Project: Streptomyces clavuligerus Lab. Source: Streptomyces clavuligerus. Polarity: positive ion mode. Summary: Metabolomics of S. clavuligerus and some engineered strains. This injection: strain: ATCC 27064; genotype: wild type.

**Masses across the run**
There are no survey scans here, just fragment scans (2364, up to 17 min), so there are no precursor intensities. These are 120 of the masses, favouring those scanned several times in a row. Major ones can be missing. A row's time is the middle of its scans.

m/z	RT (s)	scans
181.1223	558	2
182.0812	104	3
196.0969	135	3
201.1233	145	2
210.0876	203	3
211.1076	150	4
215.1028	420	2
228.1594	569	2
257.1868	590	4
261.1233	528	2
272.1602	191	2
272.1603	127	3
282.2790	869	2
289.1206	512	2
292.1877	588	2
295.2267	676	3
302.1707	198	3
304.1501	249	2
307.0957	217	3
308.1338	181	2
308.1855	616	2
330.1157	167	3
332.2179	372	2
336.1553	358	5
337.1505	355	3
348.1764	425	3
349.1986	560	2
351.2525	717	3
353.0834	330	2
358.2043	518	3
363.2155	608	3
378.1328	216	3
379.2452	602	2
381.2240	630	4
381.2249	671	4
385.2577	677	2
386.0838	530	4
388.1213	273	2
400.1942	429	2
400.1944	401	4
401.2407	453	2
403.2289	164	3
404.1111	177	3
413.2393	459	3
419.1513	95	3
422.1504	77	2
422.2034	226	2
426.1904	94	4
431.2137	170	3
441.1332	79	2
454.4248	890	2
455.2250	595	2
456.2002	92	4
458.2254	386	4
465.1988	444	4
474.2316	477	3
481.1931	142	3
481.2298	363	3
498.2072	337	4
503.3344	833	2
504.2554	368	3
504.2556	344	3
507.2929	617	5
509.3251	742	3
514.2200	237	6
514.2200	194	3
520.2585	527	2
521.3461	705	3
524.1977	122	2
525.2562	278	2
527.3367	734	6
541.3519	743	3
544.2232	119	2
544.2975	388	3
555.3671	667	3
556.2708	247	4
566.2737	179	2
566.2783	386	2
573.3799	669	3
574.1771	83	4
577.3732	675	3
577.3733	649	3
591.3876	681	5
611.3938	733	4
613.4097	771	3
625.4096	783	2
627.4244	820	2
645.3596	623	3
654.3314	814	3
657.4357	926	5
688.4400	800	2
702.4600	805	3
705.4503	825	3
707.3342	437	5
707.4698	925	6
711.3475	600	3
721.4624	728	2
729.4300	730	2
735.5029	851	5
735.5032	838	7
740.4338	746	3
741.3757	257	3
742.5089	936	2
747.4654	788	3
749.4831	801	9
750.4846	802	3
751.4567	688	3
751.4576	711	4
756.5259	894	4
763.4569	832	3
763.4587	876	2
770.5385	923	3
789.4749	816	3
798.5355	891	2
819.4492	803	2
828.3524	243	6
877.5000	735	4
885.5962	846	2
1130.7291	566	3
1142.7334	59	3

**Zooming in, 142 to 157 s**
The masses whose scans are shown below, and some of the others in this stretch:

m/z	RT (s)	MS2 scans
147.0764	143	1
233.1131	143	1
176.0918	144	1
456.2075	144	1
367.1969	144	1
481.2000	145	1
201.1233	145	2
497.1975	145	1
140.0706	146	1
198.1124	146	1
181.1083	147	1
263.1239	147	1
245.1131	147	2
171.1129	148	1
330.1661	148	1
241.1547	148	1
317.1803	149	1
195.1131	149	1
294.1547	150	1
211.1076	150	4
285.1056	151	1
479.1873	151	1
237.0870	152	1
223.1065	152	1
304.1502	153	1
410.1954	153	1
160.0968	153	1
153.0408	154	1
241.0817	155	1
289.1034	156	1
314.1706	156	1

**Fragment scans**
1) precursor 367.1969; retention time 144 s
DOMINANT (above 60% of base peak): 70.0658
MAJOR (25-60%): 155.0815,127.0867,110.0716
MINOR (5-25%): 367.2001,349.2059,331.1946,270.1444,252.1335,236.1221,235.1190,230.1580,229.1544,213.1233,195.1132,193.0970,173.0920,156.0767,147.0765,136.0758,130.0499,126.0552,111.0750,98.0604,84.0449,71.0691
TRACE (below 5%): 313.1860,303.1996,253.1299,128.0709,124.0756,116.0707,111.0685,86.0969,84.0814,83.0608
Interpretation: Low-mass fragments fit 173.0920 C7H13N2O3+, 156.0767 C6H10N3O2+, 155.0815 C7H11N2O2+, 147.0765 C5H11N2O3+, 136.0758 C8H10NO+, 130.0499 C5H8NO3+, 127.0867 C6H11N2O+, 126.0552 C6H8NO2+, 110.0716 C5H8N3+, 98.0604 C5H8NO+, 84.0449 C4H6NO+.

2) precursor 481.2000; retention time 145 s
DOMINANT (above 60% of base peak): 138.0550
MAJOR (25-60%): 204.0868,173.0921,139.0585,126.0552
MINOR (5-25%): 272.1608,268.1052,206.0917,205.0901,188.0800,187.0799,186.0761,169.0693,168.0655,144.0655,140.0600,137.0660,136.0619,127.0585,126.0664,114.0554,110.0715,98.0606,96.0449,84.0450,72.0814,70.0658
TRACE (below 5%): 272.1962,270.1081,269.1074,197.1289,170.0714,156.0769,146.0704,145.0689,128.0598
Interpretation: Low-mass fragments fit 173.0921 C7H13N2O3+, 168.0655 C8H10NO3+, 144.0655 C6H10NO3+, 138.0550 C7H8NO2+, 136.0619 C5H6N5+, 126.0664 C5H8N3O+, 126.0552 C6H8NO2+, 114.0554 C5H8NO2+, 110.0715 C5H8N3+, 98.0606 C5H8NO+, 96.0449 C5H6NO+.

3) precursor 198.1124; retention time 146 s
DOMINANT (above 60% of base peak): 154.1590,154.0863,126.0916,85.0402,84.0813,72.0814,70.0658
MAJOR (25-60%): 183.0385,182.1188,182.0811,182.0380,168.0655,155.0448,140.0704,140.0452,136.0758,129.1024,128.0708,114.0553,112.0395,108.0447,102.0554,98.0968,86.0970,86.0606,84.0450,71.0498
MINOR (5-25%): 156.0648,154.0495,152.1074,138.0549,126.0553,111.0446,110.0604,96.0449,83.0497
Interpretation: Ion C10H16NO3+, likely [M+H]+ of C10H15NO3; structure open.
Peaks:
  m/z 70.0658 C4H8N+
  m/z 71.0498 C4H7O+
  m/z 72.0814 C4H10N+
  m/z 83.0497 C5H7O+
  m/z 84.0450 C4H6NO+
  m/z 84.0813 C5H10N+
  m/z 86.0606 C4H8NO+
  m/z 86.0970 C5H12N+
  m/z 96.0449 C5H6NO+
  m/z 98.0968 C6H12N+
  m/z 102.0554 C4H8NO2+ (loss of C6H8O)
  m/z 108.0447 C6H6NO+ (loss of C4H10O2)
  m/z 110.0604 C6H8NO+ (loss of C4H8O2)
  m/z 111.0446 C6H7O2+ (loss of C4H9NO)
  m/z 112.0395 C5H6NO2+ (loss of C5H10O)
  m/z 114.0553 C5H8NO2+ (loss of C5H8O)
  m/z 126.0553 C6H8NO2+ (loss of C4H8O)
  m/z 126.0916 C7H12NO+ (loss of C3H4O2)
  m/z 128.0708 C6H10NO2+ (loss of C4H6O)
  m/z 136.0758 C8H10NO+ (loss of C2H6O2)
  m/z 138.0549 C7H8NO2+ (loss of C3H8O)
  m/z 140.0704 C7H10NO2+ (loss of C3H6O)
  m/z 152.1074 C9H14NO+ (loss of CH2O2)
  m/z 154.0495 C7H8NO3+ (loss of C3H8)
  m/z 154.0863 C8H12NO2+ (loss of C2H4O)
  m/z 156.0648 C7H10NO3+ (loss of C3H6)
  m/z 168.0655 C8H10NO3+ (loss of C2H6)
  m/z 182.0811 C9H12NO3+ (loss of CH4)

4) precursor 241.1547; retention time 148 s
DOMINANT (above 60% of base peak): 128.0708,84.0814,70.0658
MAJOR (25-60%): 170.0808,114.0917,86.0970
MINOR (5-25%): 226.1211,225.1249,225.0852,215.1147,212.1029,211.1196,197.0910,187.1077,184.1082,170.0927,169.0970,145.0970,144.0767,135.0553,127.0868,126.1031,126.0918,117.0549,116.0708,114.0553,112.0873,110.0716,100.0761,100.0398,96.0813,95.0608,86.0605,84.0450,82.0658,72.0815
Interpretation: Tentative composition C12H21N2O3+.
Peaks:
  m/z 70.0658 C4H8N+
  m/z 72.0815 C4H10N+
  m/z 82.0658 C5H8N+
  m/z 84.0450 C4H6NO+
  m/z 84.0814 C5H10N+
  m/z 86.0605 C4H8NO+
  m/z 86.0970 C5H12N+
  m/z 95.0608 C5H7N2+
  m/z 96.0813 C6H10N+
  m/z 100.0398 C4H6NO2+
  m/z 100.0761 C5H10NO+
  m/z 114.0553 C5H8NO2+
  m/z 114.0917 C6H12NO+
  m/z 116.0708 C5H10NO2+
  m/z 117.0549 C5H9O3+
  m/z 126.0918 C7H12NO+
  m/z 127.0868 C6H11N2O+
  m/z 128.0708 C6H10NO2+
  m/z 145.0970 C6H13N2O2+ (loss of C6H8O)
  m/z 169.0970 C8H13N2O2+ (loss of C4H8O)
  m/z 170.0808 C8H12NO3+ (loss of C4H9N)
  m/z 187.1077 C8H15N2O3+ (loss of C4H6)
  m/z 211.1196 C11H17NO3+•

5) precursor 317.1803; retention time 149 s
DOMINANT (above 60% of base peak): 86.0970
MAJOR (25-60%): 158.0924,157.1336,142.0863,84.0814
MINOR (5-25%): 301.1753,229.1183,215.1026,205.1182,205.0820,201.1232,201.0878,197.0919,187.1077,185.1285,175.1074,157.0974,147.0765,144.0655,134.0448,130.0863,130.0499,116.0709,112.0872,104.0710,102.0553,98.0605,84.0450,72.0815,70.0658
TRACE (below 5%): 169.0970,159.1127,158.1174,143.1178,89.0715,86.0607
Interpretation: Low-mass fragments fit 158.0924 C6H12N3O2+, 157.1336 C8H17N2O+, 157.0974 C7H13N2O2+, 147.0765 C5H11N2O3+, 144.0655 C6H10NO3+, 142.0863 C7H12NO2+, 130.0863 C6H12NO2+, 130.0499 C5H8NO3+, 116.0709 C5H10NO2+, 112.0872 C5H10N3+, 104.0710 C4H10NO2+, 102.0553 C4H8NO2+, 98.0605 C5H8NO+, 86.0970 C5H12N+, 84.0814 C5H10N+.

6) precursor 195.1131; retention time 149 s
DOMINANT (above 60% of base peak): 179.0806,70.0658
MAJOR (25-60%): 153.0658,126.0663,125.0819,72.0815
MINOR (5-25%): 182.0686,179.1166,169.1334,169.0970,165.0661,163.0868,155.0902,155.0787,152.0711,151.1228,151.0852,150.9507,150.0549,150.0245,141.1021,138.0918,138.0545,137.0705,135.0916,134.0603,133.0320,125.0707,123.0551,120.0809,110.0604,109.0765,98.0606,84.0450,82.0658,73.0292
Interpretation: Tentative composition C10H15N2O2+. A better scan would help confirm this.
Possible structures (probability):
  0.24 Butobarbital, CCCCC1(CC)C(=O)NC(=O)NC1=O as [M+H-H2O]+
  0.04 O=C1C2CCCN2C(=O)C2CCCN12 as [M+H]+
  0.72 other
Peaks:
  m/z 70.0658 C4H8N+
  m/z 72.0815 C4H10N+
  m/z 73.0292 C3H5O2+
  m/z 82.0658 C5H8N+
  m/z 84.0450 C4H6NO+
  m/z 98.0606 C5H8NO+ (loss of C5H7NO)
  m/z 109.0765 C6H9N2+ (loss of C4H6O2)
  m/z 110.0604 C6H8NO+ (loss of C4H7NO)
  m/z 120.0809 C8H10N+ (loss of C2H5NO2)
  m/z 123.0551 C6H7N2O+ (loss of C4H8O)
  m/z 125.0707 C6H9N2O+ (loss of C4H6O)
  m/z 134.0603 C8H8NO+ (loss of C2H7NO)
  m/z 135.0916 C8H11N2+ (loss of C2H4O2)
  m/z 137.0705 C7H9N2O+ (loss of C3H6O)
  m/z 138.0545 C7H8NO2+ (loss of C3H7N)
  m/z 138.0918 C8H12NO+ (loss of C2H3NO)
  m/z 141.1021 C7H13N2O+ (loss of C3H2O)
  m/z 150.0549 C8H8NO2+ (loss of C2H7N)
  m/z 151.1228 C9H15N2+ (loss of CO2)
  m/z 152.0711 C8H10NO2+ (loss of C2H5N)
  m/z 153.0658 C7H9N2O2+ (loss of C3H6)
  m/z 163.0868 C9H11N2O+ (loss of CH4O)
  m/z 165.0661 C8H9N2O2+ (loss of C2H6)
  m/z 169.0970 C8H13N2O2+ (loss of C2H2)

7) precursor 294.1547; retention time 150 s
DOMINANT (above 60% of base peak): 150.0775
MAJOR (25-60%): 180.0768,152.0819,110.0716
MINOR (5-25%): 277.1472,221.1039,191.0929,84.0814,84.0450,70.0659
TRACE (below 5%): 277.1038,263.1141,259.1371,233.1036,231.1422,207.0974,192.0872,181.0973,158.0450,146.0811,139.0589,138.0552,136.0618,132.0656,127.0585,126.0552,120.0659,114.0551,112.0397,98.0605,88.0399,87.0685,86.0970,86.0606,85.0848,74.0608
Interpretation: Low-mass fragments fit 152.0819 C7H10N3O+, 150.0775 C6H8N5+, 110.0716 C5H8N3+.

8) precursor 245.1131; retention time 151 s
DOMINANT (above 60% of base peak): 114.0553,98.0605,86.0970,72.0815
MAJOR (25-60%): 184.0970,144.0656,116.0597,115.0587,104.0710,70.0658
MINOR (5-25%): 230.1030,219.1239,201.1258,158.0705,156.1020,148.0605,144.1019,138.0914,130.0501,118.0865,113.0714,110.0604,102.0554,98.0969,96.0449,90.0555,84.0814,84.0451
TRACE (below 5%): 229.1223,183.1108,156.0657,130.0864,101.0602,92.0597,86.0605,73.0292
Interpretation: Ion C10H17N2O5+, likely [M+H]+ of C10H16N2O5; structure open. Class: Carboxylic acids and derivatives.
Peaks:
  m/z 70.0658 C4H8N+
  m/z 72.0815 C4H10N+
  m/z 84.0451 C4H6NO+
  m/z 84.0814 C5H10N+
  m/z 86.0970 C5H12N+
  m/z 90.0555 C3H8NO2+
  m/z 96.0449 C5H6NO+
  m/z 98.0605 C5H8NO+
  m/z 98.0969 C6H12N+
  m/z 102.0554 C4H8NO2+
  m/z 104.0710 C4H10NO2+
  m/z 110.0604 C6H8NO+
  m/z 113.0714 C5H9N2O+
  m/z 114.0553 C5H8NO2+
  m/z 118.0865 C5H12NO2+
  m/z 130.0501 C5H8NO3+
  m/z 138.0914 C8H12NO+
  m/z 144.0656 C6H10NO3+
  m/z 144.1019 C7H14NO2+
  m/z 148.0605 C5H10NO4+ (loss of C5H7NO)
  m/z 156.1020 C8H14NO2+ (loss of C2H3NO3)
  m/z 184.0970 C9H14NO3+ (loss of CH3NO2)

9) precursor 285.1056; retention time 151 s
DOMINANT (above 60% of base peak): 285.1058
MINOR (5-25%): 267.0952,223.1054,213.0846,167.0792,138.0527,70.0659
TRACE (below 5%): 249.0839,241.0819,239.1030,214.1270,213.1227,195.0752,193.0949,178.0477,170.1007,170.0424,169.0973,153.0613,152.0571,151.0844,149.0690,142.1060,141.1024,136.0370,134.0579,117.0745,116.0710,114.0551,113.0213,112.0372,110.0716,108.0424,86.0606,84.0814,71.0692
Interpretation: Ion C10H18N2NaO6+, likely [M+Na]+ of C10H18N2O6; structure open.
Peaks:
  m/z 70.0659 C4H8N+
  m/z 108.0424 C4H7NNaO+
  m/z 112.0372 C3H7NNaO2+
  m/z 113.0213 C3H6NaO3+
  m/z 114.0551 C5H8NO2+
  m/z 116.0710 C5H10NO2+
  m/z 134.0579 C6H9NNaO+
  m/z 136.0370 C5H7NNaO2+
  m/z 138.0527 C5H9NNaO2+
  m/z 141.1024 C7H13N2O+
  m/z 151.0844 C6H12N2NaO+
  m/z 167.0792 C6H12N2NaO2+
  m/z 169.0973 C8H13N2O2+
  m/z 170.0424 C5H9NNaO4+
  m/z 178.0477 C7H9NNaO3+
  m/z 193.0949 C8H14N2NaO2+ (loss of C2H4O4)
  m/z 195.0752 C7H12N2NaO3+ (loss of C3H6O3)
  m/z 213.0846 C7H14N2NaO4+ (loss of C3H4O2)
  m/z 223.1054 C9H16N2NaO3+ (loss of CH2O3)
  m/z 267.0952 C10H16N2NaO5+ (loss of H2O)
  m/z 285.1058 C10H18N2NaO6+ (precursor)

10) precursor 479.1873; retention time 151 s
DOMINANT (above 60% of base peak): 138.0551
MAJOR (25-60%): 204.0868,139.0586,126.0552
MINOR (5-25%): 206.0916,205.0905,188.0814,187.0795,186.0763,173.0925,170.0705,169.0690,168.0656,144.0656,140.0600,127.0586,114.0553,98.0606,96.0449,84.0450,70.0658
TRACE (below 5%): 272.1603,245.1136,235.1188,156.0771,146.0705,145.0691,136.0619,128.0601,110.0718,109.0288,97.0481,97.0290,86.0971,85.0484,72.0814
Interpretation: Likely (NAG)(NAM)-None, CC(=O)NC1C(OC2C(CO)OC(O)C(NC(C)=O)C2OC(C)C(=O)O)OC(CO)C(O)C1O or a close isomer (C19H32N2O13, [M+H-H2O]+). Class: Organooxygen compounds.
Possible structures (probability):
  0.14 (NAG)(NAM)-None, CC(=O)NC1C(OC2C(CO)OC(O)C(NC(C)=O)C2OC(C)C(=O)O)OC(CO)C(O)C1O as [M+H-H2O]+
  0.04 (NAG)(anNAM)-None, CC(=O)NC1C(OC2C3COC(O3)C(NC(C)=O)C2OC(C)C(=O)O)OC(CO)C(O)C1O as [M+H]+
  0.82 other
Peaks:
  m/z 70.0658 C4H8N+
  m/z 84.0450 C4H6NO+
  m/z 96.0449 C5H6NO+
  m/z 98.0606 C5H8NO+
  m/z 114.0553 C5H8NO2+
  m/z 126.0552 C6H8NO2+
  m/z 138.0551 C7H8NO2+
  m/z 144.0656 C6H10NO3+
  m/z 168.0656 C8H10NO3+
  m/z 173.0925 C7H13N2O3+
  m/z 186.0763 C8H12NO4+
  m/z 204.0868 C8H14NO5+

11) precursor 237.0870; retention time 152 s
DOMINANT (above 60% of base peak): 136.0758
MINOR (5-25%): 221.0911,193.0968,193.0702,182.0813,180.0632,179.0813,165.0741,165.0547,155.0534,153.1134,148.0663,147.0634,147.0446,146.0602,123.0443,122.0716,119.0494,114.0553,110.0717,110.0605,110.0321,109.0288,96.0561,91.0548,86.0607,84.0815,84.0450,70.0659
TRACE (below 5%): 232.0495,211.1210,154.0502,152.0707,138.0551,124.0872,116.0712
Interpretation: Ion C11H13N2O4+, likely [M+H]+ of C11H12N2O4; structure open. Class: Carboxylic acids and derivatives.
Peaks:
  m/z 70.0659 C4H8N+
  m/z 84.0450 C4H6NO+
  m/z 84.0815 C5H10N+
  m/z 86.0607 C4H8NO+
  m/z 91.0548 C7H7+
  m/z 109.0288 C6H5O2+
  m/z 110.0605 C6H8NO+
  m/z 114.0553 C5H8NO2+
  m/z 119.0494 C8H7O+
  m/z 123.0443 C7H7O2+
  m/z 136.0758 C8H10NO+
  m/z 146.0602 C9H8NO+ (loss of C2H5NO3)
  m/z 147.0446 C9H7O2+ (loss of C2H6N2O2)
  m/z 152.0707 C8H10NO2+ (loss of C3H3NO2)
  m/z 165.0547 C9H9O3+ (loss of C2H4N2O)
  m/z 179.0813 C9H11N2O2+ (loss of C2H2O2)
  m/z 182.0813 C9H12NO3+ (loss of C2HNO)
  m/z 193.0968 C10H13N2O2+ (loss of CO2)

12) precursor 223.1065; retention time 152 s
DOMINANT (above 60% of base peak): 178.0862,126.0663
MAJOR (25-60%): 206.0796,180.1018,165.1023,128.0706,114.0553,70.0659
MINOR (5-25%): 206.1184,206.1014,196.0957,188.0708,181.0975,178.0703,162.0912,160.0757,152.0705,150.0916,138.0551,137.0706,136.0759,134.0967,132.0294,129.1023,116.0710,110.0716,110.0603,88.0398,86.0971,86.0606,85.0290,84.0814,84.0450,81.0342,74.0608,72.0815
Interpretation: Losses from the precursor: NH3 to 206.0796, HCN to 196.0957, HNCO to 180.1018, CH3NO to 178.0862. Low-mass fragments fit 165.1023 C9H13N2O+, 162.0912 C10H12NO+, 152.0705 C8H10NO2+, 150.0916 C9H12NO+, 138.0551 C7H8NO2+, 137.0706 C7H9N2O+, 136.0759 C8H10NO+, 134.0967 C9H12N+, 129.1023 C6H13N2O+, 128.0706 C6H10NO2+, 116.0710 C5H10NO2+, 114.0553 C5H8NO2+, 110.0603 C6H8NO+, 88.0398 C3H6NO2+, 86.0606 C4H8NO+, 85.0290 C4H5O2+.

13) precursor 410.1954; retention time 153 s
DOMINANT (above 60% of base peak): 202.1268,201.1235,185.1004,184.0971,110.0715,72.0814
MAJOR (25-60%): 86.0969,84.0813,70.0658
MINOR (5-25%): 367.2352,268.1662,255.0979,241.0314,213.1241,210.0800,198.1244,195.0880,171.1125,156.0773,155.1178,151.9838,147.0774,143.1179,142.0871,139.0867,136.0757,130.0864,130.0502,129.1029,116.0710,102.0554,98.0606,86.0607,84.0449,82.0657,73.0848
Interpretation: Low-mass fragments fit 171.1125 C8H15N2O2+, 156.0773 C6H10N3O2+, 155.1178 C8H15N2O+, 143.1179 C7H15N2O+, 139.0867 C7H11N2O+, 136.0757 C8H10NO+, 130.0864 C6H12NO2+, 130.0502 C5H8NO3+, 116.0710 C5H10NO2+, 110.0715 C5H8N3+, 102.0554 C4H8NO2+, 98.0606 C5H8NO+, 86.0969 C5H12N+, 84.0813 C5H10N+, 84.0449 C4H6NO+, 82.0657 C5H8N+.

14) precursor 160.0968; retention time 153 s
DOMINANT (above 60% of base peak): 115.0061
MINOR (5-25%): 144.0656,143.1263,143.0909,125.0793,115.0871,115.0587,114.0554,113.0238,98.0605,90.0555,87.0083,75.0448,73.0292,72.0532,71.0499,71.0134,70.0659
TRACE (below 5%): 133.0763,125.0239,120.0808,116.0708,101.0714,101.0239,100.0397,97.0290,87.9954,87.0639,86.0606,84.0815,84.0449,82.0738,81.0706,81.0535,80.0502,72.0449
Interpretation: Ion C7H14NO3+, likely [M+H]+ of C7H13NO3; structure open. Much of the strong signal is not assigned to this ion.

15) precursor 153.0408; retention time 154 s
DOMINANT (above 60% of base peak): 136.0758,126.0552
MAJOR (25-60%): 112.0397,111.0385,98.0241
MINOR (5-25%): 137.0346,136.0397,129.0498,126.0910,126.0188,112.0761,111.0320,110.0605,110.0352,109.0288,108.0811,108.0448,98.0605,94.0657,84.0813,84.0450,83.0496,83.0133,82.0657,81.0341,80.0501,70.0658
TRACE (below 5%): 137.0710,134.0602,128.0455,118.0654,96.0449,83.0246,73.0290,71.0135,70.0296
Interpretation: Ion C5H5N4O2+, likely [M+H]+ of C5H4N4O2; structure open. Much of the strong signal is not assigned to this ion.

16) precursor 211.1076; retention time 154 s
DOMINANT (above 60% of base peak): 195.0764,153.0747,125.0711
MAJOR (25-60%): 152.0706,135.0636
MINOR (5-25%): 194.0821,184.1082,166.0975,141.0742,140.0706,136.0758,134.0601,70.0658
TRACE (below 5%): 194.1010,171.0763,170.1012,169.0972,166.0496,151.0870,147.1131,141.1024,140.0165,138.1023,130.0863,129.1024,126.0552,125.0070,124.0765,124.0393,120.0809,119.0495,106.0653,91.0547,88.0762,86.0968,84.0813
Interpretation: Composition C10H15N2O3+; not identified further.
Peaks:
  m/z 70.0658 C4H8N+
  m/z 84.0813 C5H10N+
  m/z 125.0711 C6H9N2O+ (loss of C4H6O2)
  m/z 126.0552 C6H8NO2+ (loss of C4H7NO)
  m/z 134.0601 C8H8NO+ (loss of C2H7NO2)
  m/z 136.0758 C8H10NO+ (loss of C2H5NO2)
  m/z 140.0706 C7H10NO2+ (loss of C3H5NO)
  m/z 152.0706 C8H10NO2+ (loss of C2H5NO)
  m/z 194.0821 C10H12NO3+ (loss of NH3)
  m/z 195.0764 C9H11N2O3+ (loss of CH4)

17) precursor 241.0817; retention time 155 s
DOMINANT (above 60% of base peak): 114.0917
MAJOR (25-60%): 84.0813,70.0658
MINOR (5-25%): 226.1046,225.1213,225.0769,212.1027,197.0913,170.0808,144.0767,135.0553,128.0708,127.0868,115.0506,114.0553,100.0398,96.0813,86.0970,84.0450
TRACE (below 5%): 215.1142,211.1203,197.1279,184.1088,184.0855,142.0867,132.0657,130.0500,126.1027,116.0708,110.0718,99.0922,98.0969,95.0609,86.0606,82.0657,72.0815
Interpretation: Tentative composition C10H13N2O5+.
Peaks:
  m/z 70.0658 C4H8N+
  m/z 72.0815 C4H10N+
  m/z 84.0450 C4H6NO+
  m/z 84.0813 C5H10N+
  m/z 95.0609 C5H7N2+
  m/z 96.0813 C6H10N+
  m/z 100.0398 C4H6NO2+
  m/z 114.0553 C5H8NO2+
  m/z 115.0506 C4H7N2O2+
  m/z 127.0868 C6H11N2O+
  m/z 128.0708 C6H10NO2+
  m/z 130.0500 C5H8NO3+
  m/z 135.0553 C7H7N2O+
  m/z 170.0808 C8H12NO3+ (loss of C2HNO2)
  m/z 197.0913 C9H13N2O3+ (loss of CO2)

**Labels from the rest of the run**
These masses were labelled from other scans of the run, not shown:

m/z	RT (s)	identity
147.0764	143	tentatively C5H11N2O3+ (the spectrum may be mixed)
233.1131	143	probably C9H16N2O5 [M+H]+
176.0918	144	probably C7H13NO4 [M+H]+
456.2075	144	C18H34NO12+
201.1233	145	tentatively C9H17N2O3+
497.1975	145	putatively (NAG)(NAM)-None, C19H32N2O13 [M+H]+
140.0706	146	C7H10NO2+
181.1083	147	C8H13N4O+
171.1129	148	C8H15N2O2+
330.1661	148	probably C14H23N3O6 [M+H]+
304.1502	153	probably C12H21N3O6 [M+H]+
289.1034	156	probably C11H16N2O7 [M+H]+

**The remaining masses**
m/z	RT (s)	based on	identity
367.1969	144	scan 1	unknown
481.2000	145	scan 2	unknown
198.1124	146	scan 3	probably C10H15NO3 [M+H]+
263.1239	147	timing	probably [M+H]+ of the molecule that gives 285.1056 (C10H18N2O6)
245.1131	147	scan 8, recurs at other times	probably C10H16N2O5 [M+H]+ (perhaps background, or a peak's tail)
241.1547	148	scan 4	tentatively C12H21N2O3+
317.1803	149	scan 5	unknown
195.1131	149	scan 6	tentatively C10H15N2O2+
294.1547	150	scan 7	unknown
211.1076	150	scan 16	C10H15N2O3+
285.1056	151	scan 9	probably C10H18N2O6 [M+Na]+
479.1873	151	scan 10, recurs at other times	likely (NAG)(NAM)-None or an isomer, C19H32N2O13 [M+H-H2O]+ (perhaps background, or a peak's tail)
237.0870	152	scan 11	probably C11H12N2O4 [M+H]+
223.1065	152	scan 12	unknown
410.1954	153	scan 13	unknown
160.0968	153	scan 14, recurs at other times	probably C7H13NO3 [M+H]+ (the spectrum may be mixed) (perhaps background, or a peak's tail)
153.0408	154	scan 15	probably C5H4N4O2 [M+H]+ (the spectrum may be mixed)
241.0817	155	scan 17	tentatively C10H13N2O5+
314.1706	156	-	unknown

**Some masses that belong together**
- At 151 s, 2 masses probably come from one molecule, C10H18N2O6: 285.1056 [M+Na]+ and 263.1239 [M+H]+.